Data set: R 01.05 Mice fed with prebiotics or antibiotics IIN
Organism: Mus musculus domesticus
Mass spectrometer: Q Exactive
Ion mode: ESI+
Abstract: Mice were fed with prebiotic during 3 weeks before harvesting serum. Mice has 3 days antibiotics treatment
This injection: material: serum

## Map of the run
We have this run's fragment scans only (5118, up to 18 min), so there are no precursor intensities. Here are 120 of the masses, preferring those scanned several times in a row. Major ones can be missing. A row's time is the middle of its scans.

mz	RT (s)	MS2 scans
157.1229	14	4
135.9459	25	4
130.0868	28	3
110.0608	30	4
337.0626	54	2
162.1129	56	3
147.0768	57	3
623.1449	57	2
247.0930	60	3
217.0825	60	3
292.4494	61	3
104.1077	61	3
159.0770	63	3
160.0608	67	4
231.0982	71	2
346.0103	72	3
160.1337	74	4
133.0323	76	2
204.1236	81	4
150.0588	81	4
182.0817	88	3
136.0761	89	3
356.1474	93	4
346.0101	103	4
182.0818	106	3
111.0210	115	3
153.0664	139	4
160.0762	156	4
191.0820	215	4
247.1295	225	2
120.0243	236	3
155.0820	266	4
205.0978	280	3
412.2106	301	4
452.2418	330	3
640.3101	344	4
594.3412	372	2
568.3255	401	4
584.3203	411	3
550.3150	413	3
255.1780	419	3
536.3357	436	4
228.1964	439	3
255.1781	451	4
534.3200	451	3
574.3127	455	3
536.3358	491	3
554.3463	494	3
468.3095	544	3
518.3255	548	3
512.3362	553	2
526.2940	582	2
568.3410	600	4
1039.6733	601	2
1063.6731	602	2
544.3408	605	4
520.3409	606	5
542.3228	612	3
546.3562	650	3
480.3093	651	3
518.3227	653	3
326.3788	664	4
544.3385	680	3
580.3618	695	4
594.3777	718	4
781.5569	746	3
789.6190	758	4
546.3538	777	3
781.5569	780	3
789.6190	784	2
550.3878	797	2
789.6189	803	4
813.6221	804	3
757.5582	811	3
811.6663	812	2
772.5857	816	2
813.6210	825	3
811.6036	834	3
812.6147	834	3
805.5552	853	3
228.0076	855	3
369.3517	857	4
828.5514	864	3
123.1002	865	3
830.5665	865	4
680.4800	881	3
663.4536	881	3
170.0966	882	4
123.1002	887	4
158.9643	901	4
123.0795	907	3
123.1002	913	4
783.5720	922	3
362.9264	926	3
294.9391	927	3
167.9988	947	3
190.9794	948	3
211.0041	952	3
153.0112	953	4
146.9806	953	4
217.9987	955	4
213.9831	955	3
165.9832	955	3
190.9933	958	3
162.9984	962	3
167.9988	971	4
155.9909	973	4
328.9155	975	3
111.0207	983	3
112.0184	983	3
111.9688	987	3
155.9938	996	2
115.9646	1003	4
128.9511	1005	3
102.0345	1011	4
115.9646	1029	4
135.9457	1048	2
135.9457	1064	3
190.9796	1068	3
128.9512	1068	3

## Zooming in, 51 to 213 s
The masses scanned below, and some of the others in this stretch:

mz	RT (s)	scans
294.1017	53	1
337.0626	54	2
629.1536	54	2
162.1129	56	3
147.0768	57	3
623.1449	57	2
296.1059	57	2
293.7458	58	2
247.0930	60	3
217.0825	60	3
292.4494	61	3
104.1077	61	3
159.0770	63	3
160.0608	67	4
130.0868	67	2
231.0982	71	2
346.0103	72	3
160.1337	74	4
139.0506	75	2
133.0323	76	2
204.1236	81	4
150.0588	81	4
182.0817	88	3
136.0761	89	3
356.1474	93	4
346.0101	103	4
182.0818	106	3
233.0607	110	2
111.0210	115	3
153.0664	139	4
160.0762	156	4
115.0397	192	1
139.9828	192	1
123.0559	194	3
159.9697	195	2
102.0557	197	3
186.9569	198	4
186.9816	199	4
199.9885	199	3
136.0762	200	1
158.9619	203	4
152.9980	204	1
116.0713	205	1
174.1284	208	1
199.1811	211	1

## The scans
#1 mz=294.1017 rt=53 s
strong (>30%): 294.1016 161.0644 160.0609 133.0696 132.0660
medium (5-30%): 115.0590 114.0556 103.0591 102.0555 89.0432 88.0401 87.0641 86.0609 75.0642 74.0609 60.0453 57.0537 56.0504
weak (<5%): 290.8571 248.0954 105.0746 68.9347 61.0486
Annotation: Tentative composition C10H17N2O8+. Class: Carboxylic acids and derivatives. The selected precursor is its M+1 isotope peak.

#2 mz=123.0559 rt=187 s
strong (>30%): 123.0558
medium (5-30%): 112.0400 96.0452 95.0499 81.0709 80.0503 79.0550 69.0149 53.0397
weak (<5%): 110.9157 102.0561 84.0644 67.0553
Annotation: Ion formula C6H7N2O+; adduct and structure open.

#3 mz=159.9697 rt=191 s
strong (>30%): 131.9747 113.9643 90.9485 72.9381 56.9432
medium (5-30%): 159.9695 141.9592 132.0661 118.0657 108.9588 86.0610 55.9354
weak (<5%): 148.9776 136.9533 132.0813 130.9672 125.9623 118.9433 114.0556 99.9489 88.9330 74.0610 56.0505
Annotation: Likely inorganic or metal-containing ion.

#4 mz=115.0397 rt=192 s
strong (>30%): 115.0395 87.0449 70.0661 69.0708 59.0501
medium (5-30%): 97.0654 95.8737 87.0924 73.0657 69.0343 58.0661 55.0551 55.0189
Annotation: Neutral losses: CO to 87.0449, CH2O2 to 69.0343, C2H4O2 to 55.0189. Small ions: 87.0449 C4H7O2+, 69.0343 C4H5O+, 59.0501 C3H7O+, 55.0551 C4H7+, 55.0189 C3H3O+.

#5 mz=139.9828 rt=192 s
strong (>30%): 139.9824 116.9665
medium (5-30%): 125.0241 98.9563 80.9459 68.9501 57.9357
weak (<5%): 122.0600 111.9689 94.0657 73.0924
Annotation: Likely inorganic or metal-containing ion.

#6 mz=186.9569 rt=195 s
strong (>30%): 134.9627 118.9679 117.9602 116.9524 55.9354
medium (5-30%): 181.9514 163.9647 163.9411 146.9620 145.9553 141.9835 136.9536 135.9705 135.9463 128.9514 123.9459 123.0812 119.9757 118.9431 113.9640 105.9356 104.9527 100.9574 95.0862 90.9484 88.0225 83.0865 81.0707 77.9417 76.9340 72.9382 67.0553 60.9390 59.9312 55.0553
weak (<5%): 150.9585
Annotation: Likely inorganic or metal-containing ion.

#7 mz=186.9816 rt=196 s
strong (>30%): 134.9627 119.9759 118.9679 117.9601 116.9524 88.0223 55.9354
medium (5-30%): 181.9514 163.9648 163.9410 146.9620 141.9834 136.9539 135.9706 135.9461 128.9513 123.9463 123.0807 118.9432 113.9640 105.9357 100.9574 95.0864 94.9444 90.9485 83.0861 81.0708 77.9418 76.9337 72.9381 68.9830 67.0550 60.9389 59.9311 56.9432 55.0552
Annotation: Likely inorganic or metal-containing ion.

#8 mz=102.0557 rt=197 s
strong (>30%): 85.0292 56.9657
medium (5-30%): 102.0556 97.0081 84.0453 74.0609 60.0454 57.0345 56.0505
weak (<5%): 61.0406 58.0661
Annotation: Likely formula C4H7NO2 ([M+H]+, ion C4H8NO2+).
Structure candidates for C4H7NO2 [M+H]+, most likely first:
  Acetoacetamide, CC(=O)CC(N)=O, p=0.27
  not listed, p=0.73
Fragment ions:
  m/z 102.0556 precursor
  m/z 85.0292 C4H5O2+ (NH3 lost)
  m/z 84.0453 C4H6NO+ (H2O lost)
  m/z 74.0609 C3H8NO+ (CO lost)
  m/z 60.0454 C2H6NO+ (C2H2O lost)
  m/z 57.0345 C3H5O+ (CH3NO lost)
  m/z 56.0505 C3H6N+ (CH2O2 lost)

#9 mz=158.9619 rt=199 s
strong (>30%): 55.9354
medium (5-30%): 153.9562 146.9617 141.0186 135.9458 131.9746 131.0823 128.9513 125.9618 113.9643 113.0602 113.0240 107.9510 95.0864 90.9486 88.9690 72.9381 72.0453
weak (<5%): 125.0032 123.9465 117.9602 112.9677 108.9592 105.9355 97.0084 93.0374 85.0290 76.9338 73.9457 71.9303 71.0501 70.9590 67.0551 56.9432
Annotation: Likely salt cluster ion.

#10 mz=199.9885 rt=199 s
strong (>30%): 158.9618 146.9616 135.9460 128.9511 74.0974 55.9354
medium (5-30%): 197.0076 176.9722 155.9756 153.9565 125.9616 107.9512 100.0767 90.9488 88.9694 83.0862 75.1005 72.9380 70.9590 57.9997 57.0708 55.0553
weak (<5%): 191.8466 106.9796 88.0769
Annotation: Likely inorganic or metal-containing ion.

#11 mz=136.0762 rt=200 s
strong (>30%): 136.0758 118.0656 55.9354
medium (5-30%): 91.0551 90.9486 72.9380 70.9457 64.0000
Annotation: Ion formula C8H10NO+; adduct and structure open. This scan alone may not settle the call.

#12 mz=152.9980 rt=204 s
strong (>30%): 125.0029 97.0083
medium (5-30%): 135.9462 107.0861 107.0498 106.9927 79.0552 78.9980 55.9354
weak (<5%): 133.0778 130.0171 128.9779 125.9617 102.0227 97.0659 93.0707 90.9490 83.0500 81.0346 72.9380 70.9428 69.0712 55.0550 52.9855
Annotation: Likely metal adduct ion.

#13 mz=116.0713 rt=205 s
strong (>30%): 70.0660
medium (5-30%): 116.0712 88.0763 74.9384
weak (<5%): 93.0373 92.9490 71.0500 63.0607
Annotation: Likely Proline, O=C(O)C1CCCN1 (C5H9NO2, [M+H]+).
Structure candidates for C5H9NO2 [M+H]+, most likely first:
  Proline, O=C(O)C1CCCN1, p=0.72
  not listed, p=0.28
Fragment ions:
  m/z 116.0712 precursor
  m/z 88.0763 C4H10NO+ (CO lost)
  m/z 70.0660 C4H8N+ pyrrolinium (proline/pyrrolidine immonium)

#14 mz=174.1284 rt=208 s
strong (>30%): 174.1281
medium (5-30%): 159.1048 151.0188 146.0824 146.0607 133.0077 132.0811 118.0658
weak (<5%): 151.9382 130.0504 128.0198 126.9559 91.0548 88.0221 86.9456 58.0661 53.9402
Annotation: Likely 2,2,4-Trimethyl-1,2-dihydroquinoline, CC1=CC(C)(C)Nc2ccccc21 (C12H15N, [M+H]+).

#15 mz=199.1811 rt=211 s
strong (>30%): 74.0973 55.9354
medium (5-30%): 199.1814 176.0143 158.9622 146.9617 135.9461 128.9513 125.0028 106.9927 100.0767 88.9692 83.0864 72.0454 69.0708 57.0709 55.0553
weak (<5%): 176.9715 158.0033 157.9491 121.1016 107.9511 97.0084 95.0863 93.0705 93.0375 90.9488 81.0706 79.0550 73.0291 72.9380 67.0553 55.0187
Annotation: Tentative composition C11H23N2O+.
Structure candidates for C11H22N2O [M+H]+, most likely first:
  3-cyclohexyl-1,1-diethylurea, CCN(CC)C(=O)NC1CCCCC1, p=0.35
  not listed, p=0.65
Fragment ions:
  m/z 199.1814 precursor
  m/z 121.1016 C9H13+
  m/z 100.0767 C5H10NO+ (C6H13N lost)
  m/z 93.0705 C7H9+
  m/z 83.0864 C6H11+
  m/z 81.0706 C6H9+
  m/z 79.0550 C6H7+
  m/z 74.0973 C4H12N+
  m/z 72.0454 C3H6NO+
  m/z 69.0708 C5H9+
  m/z 67.0553 C5H7+
  m/z 57.0709 C4H9+
  m/z 55.0553 C4H7+

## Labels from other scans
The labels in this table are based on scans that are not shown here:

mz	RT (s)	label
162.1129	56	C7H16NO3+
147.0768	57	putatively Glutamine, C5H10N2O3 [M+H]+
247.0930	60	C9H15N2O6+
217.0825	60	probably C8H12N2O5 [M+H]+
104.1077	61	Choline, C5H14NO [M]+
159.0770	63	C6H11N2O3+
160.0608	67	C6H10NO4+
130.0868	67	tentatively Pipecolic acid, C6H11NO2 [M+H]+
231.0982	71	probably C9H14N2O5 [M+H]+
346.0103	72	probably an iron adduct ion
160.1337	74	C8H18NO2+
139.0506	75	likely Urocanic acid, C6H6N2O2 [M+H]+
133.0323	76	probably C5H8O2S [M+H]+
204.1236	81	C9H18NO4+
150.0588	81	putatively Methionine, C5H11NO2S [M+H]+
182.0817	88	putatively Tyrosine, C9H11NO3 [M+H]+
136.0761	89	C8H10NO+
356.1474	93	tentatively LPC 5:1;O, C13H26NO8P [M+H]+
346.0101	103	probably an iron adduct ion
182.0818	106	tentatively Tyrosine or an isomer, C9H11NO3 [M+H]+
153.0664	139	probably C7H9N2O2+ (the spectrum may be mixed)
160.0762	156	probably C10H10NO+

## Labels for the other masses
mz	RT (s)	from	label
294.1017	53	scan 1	perhaps an isotope peak of C10H17N2O8+
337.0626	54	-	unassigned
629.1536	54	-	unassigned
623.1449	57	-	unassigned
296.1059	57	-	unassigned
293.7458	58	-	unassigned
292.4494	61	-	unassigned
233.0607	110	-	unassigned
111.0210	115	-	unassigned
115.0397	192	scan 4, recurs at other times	unassigned (perhaps background, or a peak's tail)
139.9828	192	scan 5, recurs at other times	probably an inorganic or metal-containing ion (perhaps background, or a peak's tail)
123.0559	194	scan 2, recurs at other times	probably C6H7N2O+ (perhaps background, or a peak's tail)
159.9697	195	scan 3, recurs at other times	probably an inorganic or metal-containing ion (perhaps background, or a peak's tail)
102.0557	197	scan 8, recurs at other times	probably C4H7NO2 [M+H]+ (perhaps background, or a peak's tail)
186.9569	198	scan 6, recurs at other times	probably an inorganic or metal-containing ion (perhaps background, or a peak's tail)
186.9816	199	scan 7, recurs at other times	probably an inorganic or metal-containing ion (perhaps background, or a peak's tail)
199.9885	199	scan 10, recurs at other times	probably an inorganic or metal-containing ion (perhaps background, or a peak's tail)
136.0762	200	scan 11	probably C8H10NO+
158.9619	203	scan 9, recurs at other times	probably a salt cluster ion (perhaps background, or a peak's tail)
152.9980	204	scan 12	probably a metal adduct ion
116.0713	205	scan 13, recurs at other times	likely Proline, C5H9NO2 [M+H]+ (perhaps background, or a peak's tail)
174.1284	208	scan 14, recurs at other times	likely 2,2,4-Trimethyl-1,2-dihydroquinoline, C12H15N [M+H]+, usually a lab contaminant (perhaps background, or a peak's tail)
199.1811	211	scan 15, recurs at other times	tentatively C11H23N2O+ (perhaps background, or a peak's tail)